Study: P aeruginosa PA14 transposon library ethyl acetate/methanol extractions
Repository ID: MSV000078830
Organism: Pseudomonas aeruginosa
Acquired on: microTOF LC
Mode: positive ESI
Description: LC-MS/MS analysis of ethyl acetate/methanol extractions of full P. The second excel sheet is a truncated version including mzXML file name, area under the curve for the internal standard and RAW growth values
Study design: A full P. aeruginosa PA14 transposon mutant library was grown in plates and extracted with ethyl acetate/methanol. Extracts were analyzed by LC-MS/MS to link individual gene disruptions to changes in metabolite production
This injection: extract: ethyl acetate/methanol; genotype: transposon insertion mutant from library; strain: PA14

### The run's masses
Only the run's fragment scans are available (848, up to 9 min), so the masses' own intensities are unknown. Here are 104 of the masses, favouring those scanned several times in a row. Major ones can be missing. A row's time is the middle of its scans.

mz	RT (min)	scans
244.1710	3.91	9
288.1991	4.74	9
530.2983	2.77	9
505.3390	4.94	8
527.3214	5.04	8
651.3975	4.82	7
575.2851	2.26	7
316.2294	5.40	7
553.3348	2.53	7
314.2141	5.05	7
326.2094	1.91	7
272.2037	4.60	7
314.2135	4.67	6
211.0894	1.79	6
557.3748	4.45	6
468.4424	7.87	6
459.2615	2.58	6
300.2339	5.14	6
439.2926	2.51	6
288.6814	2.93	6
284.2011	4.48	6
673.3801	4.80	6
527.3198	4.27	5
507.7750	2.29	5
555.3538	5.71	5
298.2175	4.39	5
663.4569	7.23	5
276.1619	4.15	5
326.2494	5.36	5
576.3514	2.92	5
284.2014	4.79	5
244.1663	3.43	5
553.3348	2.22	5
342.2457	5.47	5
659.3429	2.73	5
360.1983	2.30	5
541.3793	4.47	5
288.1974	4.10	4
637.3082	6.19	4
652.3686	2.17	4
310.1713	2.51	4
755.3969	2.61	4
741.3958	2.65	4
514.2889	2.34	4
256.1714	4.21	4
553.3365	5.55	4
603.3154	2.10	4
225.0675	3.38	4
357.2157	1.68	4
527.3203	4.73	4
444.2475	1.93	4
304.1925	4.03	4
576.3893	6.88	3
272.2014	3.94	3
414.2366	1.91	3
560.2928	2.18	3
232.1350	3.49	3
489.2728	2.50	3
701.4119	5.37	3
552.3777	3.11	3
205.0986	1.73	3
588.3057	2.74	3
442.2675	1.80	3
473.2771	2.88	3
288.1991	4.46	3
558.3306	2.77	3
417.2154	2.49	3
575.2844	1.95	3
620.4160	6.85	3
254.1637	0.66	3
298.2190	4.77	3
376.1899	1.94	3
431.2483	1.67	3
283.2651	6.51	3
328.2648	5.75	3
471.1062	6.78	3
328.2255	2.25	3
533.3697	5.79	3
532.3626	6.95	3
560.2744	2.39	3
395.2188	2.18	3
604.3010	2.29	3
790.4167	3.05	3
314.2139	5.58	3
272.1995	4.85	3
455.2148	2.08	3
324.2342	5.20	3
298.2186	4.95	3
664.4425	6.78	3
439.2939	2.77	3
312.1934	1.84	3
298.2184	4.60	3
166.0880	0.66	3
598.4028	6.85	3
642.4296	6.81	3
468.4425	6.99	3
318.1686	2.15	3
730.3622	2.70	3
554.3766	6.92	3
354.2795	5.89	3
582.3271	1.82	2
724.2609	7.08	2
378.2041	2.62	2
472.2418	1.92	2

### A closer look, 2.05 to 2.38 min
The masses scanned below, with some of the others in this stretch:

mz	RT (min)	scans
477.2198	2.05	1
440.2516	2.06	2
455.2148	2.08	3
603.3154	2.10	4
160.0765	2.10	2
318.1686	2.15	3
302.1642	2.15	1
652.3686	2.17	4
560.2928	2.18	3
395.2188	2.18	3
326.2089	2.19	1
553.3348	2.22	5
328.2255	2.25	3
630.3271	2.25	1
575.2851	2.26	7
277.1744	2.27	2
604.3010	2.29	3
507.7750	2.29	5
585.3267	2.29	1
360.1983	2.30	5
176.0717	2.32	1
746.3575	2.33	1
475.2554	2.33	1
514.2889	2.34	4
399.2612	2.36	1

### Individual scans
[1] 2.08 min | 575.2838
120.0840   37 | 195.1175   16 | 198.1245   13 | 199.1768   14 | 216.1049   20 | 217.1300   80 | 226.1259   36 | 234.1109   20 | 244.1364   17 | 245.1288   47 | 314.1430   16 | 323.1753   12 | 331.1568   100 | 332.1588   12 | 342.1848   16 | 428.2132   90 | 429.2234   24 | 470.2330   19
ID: Tentatively NC(=O)CCC(NC(=O)C1CCCN1C(=O)C1CCCN1C(=O)C(N)Cc1ccccc1)C(=O)NC(CO)C(=O)O or a related isomer (C27H38N6O8, [M+H]+). A better scan would help confirm this.
Peaks: m/z 195.1175 C15H15+ | m/z 198.1245 C9H16N3O2+ | m/z 217.1300 C8H17N4O3+ | m/z 226.1259 C8H20NO6+ | m/z 245.1288 C14H17N2O2+ | m/z 323.1753 C20H23N2O2+ | m/z 470.2330 C25H32N3O6+ loss of C2H7N3O2

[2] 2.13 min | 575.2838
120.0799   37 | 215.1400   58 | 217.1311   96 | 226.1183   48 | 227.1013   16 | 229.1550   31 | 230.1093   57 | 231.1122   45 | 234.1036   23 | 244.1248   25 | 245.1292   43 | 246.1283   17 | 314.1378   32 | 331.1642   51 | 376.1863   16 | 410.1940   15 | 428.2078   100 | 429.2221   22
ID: Likely NC(=O)CCC(NC(=O)C1CCCN1C(=O)C1CCCN1C(=O)C(N)Cc1ccccc1)C(=O)NC(CO)C(=O)O or a close isomer (C27H38N6O8, [M+H]+). Likely class: Polypeptides. A better scan would help confirm this.
Peaks: m/z 120.0799 C8H10N+ | m/z 215.1400 C10H19N2O3+ | m/z 226.1183 C10H16N3O3+ | m/z 229.1550 C11H21N2O3+ | m/z 231.1122 C13H15N2O2+ | m/z 234.1036 C15H12N3+ | m/z 244.1248 C5H18N5O6+ | m/z 245.1292 C14H17N2O2+ | m/z 246.1283 C18H16N+

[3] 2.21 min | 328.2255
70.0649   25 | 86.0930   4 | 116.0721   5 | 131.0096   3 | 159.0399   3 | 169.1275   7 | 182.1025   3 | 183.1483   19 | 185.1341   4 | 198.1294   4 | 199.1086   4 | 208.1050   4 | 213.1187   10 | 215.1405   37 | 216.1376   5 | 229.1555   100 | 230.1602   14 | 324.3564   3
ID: Tentatively Ile-Pro-Val, CCC(C)C(N)C(=O)N1CCCC1C(=O)NC(C(=O)O)C(C)C or a related isomer (C16H29N3O4, [M+H]+). Likely class: Carboxylic acids and derivatives.
Peaks: m/z 70.0649 C4H8N+ | m/z 116.0721 C5H10NO2+ | m/z 183.1483 C10H19N2O+ loss of C6H11NO3 | m/z 198.1294 C14H16N+ | m/z 216.1376 C14H18NO+ | m/z 229.1555 C11H21N2O3+ loss of C5H9NO

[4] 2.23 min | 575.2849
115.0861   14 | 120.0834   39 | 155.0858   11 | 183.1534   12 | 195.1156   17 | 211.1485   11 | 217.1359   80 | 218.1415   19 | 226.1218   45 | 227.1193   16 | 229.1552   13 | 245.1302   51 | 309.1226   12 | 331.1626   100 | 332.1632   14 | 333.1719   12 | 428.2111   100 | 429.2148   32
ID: Tentatively NC(=O)CCC(NC(=O)C1CCCN1C(=O)C1CCCN1C(=O)C(N)Cc1ccccc1)C(=O)NC(CO)C(=O)O or a related isomer (C27H38N6O8, [M+H]+). A better scan would help confirm this.
Peaks: m/z 115.0861 C5H11N2O+ | m/z 155.0858 C12H11+ | m/z 195.1156 C15H15+ | m/z 211.1485 C16H19+ | m/z 217.1359 C13H17N2O+ | m/z 226.1218 C15H16NO+ | m/z 227.1193 C14H15N2O+ | m/z 229.1552 C11H21N2O3+

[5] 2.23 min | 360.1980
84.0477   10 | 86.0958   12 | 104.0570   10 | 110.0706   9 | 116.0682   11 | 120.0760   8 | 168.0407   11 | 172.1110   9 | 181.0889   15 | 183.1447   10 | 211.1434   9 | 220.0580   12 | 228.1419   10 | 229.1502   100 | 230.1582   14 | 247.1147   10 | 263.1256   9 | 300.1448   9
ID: Tentative composition C16H30N3O4S+.
Structure candidates for C16H29N3O4S [M+H]+, most likely first: Met-Pro-Ile, CCC(C)C(NC(=O)C1CCCN1C(=O)C(N)CCSC)C(=O)O 21% | CSCCC(N)C(=O)N1CCC(C(=O)NC(C(=O)O)C(C)C)CC1 15% | Met-Pro-Leu, CSCCC(N)C(=O)N1CCCC1C(=O)NC(CC(C)C)C(=O)O 8% | CSCCC(N)C(=O)NCC1CCC(C(=O)NC(C)C(=O)O)CC1 4% | none of these 52%
Peaks: m/z 86.0958 C5H12N+ | m/z 110.0706 C5H8N3+ | m/z 120.0760 C3H10N3O2+ | m/z 168.0407 C6H6N3O3+ | m/z 172.1110 C12H14N+ | m/z 181.0889 C7H17O3S+ loss of C9H13N3O | m/z 211.1434 C11H19N2O2+ loss of C5H11NO2S | m/z 228.1419 C12H22NOS+ loss of C4H8N2O3 | m/z 230.1582 C12H24NOS+ loss of C4H6N2O3 | m/z 247.1147 C15H19OS+

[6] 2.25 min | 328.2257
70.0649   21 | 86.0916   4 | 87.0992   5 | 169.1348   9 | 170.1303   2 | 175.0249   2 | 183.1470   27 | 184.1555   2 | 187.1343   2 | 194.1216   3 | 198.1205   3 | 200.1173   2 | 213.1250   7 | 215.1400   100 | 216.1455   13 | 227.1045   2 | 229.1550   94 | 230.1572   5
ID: Tentative composition C16H30N3O4+. A better scan would help confirm this.
Structure candidates for C16H29N3O4 [M+H]+, most likely first: Ile-Pro-Val, CCC(C)C(N)C(=O)N1CCCC1C(=O)NC(C(=O)O)C(C)C 19% | CCC(C)C(NC(=O)C1CCCN1C(=O)C(N)C(C)C)C(=O)O 6% | Diprotin B, CC(C)CC(NC(=O)C1CCCN1C(=O)C(N)C(C)C)C(=O)O 4% | Leu-Pro-Val, CC(C)CC(N)C(=O)N1CCCC1C(=O)NC(C(=O)O)C(C)C 3% | none of these 68%
Peaks: m/z 70.0649 C4H8N+ | m/z 169.1348 C9H17N2O+ loss of C7H13NO3 | m/z 183.1470 C10H19N2O+ loss of C6H11NO3 | m/z 215.1400 C10H19N2O3+ loss of C6H11NO | m/z 229.1550 C11H21N2O3+ loss of C5H9NO

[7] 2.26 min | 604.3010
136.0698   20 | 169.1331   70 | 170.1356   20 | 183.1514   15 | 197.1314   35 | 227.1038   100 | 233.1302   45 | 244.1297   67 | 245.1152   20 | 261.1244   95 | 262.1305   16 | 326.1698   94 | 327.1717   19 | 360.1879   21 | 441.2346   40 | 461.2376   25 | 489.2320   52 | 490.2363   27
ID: Tentatively beta-casochemotide-1, CC(C)C(NC(=O)C1CCCN1C(=O)C(N)Cc1ccc(O)cc1)C(=O)NC(CCC(=O)O)C(=O)N1CCCC1C(=O)O or a related isomer (C29H41N5O9, [M+H]+). A better scan would help confirm this.
Structure candidates for C29H41N5O9 [M+H]+, most likely first: beta-casochemotide-1, CC(C)C(NC(=O)C1CCCN1C(=O)C(N)Cc1ccc(O)cc1)C(=O)NC(CCC(=O)O)C(=O)N1CCCC1C(=O)O 37% | none of these 63%
Peaks: m/z 136.0698 C3H10N3O3+ | m/z 169.1331 C9H17N2O+ | m/z 197.1314 C15H17+ | m/z 227.1038 C10H15N2O4+ | m/z 244.1297 C10H18N3O4+ | m/z 461.2376 C23H33N4O6+ loss of C6H9NO3 | m/z 489.2320 C24H33N4O7+ loss of C5H9NO2 | m/z 490.2363 C28H32N3O5+

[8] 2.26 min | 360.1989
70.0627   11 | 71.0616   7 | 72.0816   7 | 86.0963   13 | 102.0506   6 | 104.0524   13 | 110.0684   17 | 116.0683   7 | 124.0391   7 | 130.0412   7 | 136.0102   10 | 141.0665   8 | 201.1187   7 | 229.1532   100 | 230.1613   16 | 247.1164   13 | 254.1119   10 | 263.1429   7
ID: Ion C16H30N3O4S+, likely [M+H]+ of C16H29N3O4S; structure open. A better scan would help confirm this.
Structure candidates for C16H29N3O4S [M+H]+, most likely first: Met-Pro-Leu, CSCCC(N)C(=O)N1CCCC1C(=O)NC(CC(C)C)C(=O)O 14% | Met-Pro-Ile, CCC(C)C(NC(=O)C1CCCN1C(=O)C(N)CCSC)C(=O)O 12% | none of these 74%
Peaks: m/z 71.0616 C3H7N2+ | m/z 72.0816 C4H10N+ | m/z 86.0963 C5H12N+ | m/z 104.0524 C4H10NS+ | m/z 124.0391 C6H6NO2+ | m/z 141.0665 C6H9N2O2+ | m/z 229.1532 C11H21N2O3+ loss of C5H9NOS | m/z 247.1164 C15H19OS+ | m/z 254.1119 C11H16N3O4+ | m/z 263.1429 C11H23N2O3S+ loss of C5H7NO

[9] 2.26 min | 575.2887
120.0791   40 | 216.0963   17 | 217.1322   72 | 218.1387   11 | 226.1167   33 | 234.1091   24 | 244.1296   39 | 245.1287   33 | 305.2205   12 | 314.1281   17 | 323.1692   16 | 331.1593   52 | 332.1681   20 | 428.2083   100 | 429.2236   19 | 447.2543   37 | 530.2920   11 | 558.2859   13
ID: Tentatively NC(=O)CCC(NC(=O)C1CCCN1C(=O)C1CCCN1C(=O)C(N)Cc1ccccc1)C(=O)NC(CO)C(=O)O or a related isomer (C27H38N6O8, [M+H]+). Likely class: Polypeptides. A better scan would help confirm this.
Peaks: m/z 120.0791 C8H10N+ | m/z 234.1091 C8H16N3O5+ | m/z 244.1296 C10H18N3O4+ | m/z 245.1287 C14H17N2O2+

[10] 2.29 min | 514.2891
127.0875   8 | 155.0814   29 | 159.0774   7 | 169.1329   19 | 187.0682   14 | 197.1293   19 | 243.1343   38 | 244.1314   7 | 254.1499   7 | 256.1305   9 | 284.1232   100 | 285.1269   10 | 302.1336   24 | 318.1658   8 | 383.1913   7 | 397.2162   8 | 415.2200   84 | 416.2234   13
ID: Ion C23H40N5O8+, likely [M+H]+ of C23H39N5O8; structure open. A better scan would help confirm this.
Peaks: m/z 127.0875 C6H11N2O+ | m/z 155.0814 C7H11N2O2+ | m/z 159.0774 C6H11N2O3+ | m/z 169.1329 C9H17N2O+ | m/z 197.1293 C10H17N2O2+ | m/z 243.1343 C11H19N2O4+ | m/z 254.1499 C12H20N3O3+ | m/z 318.1658 C13H24N3O6+ loss of C10H16N2O2 | m/z 383.1913 C17H27N4O6+ loss of C6H13NO2 | m/z 415.2200 C18H31N4O7+ loss of C5H9NO

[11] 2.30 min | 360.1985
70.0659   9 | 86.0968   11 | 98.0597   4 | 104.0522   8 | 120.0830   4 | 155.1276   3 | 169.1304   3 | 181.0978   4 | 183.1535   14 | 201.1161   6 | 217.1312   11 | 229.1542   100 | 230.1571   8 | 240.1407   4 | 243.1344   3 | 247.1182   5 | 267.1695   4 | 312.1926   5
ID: Tentative composition C16H30N3O4S+. A better scan would help confirm this.
Structure candidates for C16H29N3O4S [M+H]+, most likely first: Met-Pro-Ile, CCC(C)C(NC(=O)C1CCCN1C(=O)C(N)CCSC)C(=O)O 19% | CSCCC(N)C(=O)N1CCC(C(=O)NC(C(=O)O)C(C)C)CC1 12% | Met-Pro-Leu, CSCCC(N)C(=O)N1CCCC1C(=O)NC(CC(C)C)C(=O)O 6% | none of these 63%
Peaks: m/z 70.0659 C4H8N+ | m/z 86.0968 C5H12N+ | m/z 104.0522 C4H10NS+ | m/z 120.0830 C5H14NS+ | m/z 181.0978 C9H13N2O2+ loss of C7H17NO2S | m/z 229.1542 C11H21N2O3+ loss of C5H9NOS | m/z 267.1695 C14H23N2O3+ loss of C2H7NOS | m/z 312.1926 C15H26N3O4+ loss of CH4S

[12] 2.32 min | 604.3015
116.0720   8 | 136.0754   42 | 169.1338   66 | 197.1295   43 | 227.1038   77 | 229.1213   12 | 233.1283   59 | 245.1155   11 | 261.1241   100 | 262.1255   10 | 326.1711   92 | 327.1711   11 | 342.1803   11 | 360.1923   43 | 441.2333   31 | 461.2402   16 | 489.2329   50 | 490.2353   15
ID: Ion C29H42N5O9+, likely [M+H]+ of C29H41N5O9; structure open. Likely class: Polypeptides. A better scan would help confirm this.
Structure candidates for C29H41N5O9 [M+H]+, most likely first: beta-casochemotide-1, CC(C)C(NC(=O)C1CCCN1C(=O)C(N)Cc1ccc(O)cc1)C(=O)NC(CCC(=O)O)C(=O)N1CCCC1C(=O)O 37% | none of these 63%
Peaks: m/z 116.0720 C5H10NO2+ | m/z 136.0754 C8H10NO+ | m/z 169.1338 C9H17N2O+ | m/z 197.1295 C10H17N2O2+ | m/z 227.1038 C10H15N2O4+ | m/z 229.1213 C15H17O2+ | m/z 233.1283 C13H17N2O2+ | m/z 261.1241 C14H17N2O3+ | m/z 489.2329 C24H33N4O7+ loss of C5H9NO2

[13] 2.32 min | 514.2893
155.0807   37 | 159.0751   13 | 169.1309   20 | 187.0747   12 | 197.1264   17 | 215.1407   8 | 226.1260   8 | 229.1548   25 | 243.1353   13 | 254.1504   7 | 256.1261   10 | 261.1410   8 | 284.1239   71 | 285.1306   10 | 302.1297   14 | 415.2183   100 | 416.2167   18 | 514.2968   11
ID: Ion C23H40N5O8+, likely [M+H]+ of C23H39N5O8; structure open. A better scan would help confirm this.
Peaks: m/z 155.0807 C7H11N2O2+ | m/z 187.0747 C12H11O2+ | m/z 226.1260 C8H20NO6+ | m/z 229.1548 C11H21N2O3+ | m/z 254.1504 C12H20N3O3+ | m/z 261.1410 C18H17N2+ | m/z 284.1239 C12H18N3O5+ | m/z 302.1297 C7H20N5O8+ | m/z 415.2183 C18H31N4O7+ loss of C5H9NO

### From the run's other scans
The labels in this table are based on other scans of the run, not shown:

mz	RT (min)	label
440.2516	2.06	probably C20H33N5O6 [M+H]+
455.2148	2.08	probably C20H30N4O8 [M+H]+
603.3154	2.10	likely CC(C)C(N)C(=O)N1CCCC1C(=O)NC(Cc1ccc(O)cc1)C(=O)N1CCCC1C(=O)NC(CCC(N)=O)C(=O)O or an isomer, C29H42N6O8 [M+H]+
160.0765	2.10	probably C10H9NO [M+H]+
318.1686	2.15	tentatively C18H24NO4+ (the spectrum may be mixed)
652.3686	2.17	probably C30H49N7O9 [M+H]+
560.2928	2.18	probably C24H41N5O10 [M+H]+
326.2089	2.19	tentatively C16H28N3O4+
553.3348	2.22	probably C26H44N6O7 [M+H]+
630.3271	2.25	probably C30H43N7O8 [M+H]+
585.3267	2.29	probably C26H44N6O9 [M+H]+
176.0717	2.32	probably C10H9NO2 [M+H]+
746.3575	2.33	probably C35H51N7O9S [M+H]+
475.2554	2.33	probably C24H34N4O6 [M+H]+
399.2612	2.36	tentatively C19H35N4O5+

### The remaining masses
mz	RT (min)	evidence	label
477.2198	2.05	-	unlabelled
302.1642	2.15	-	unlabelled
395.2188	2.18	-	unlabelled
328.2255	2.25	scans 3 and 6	tentatively Ile-Pro-Val or an isomer, C16H29N3O4 [M+H]+
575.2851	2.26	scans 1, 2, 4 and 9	likely NC(=O)CCC(NC(=O)C1CCCN1C(=O)C1CCCN1C(=O)C(N)Cc1ccccc1)C(=O)NC(CO)C(=O)O or an isomer, C27H38N6O8 [M+H]+
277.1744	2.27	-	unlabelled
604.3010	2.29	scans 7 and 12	tentatively beta-casochemotide-1 or an isomer, C29H41N5O9 [M+H]+
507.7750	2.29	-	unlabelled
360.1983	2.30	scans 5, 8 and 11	probably C16H29N3O4S [M+H]+
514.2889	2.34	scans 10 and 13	probably C23H39N5O8 [M+H]+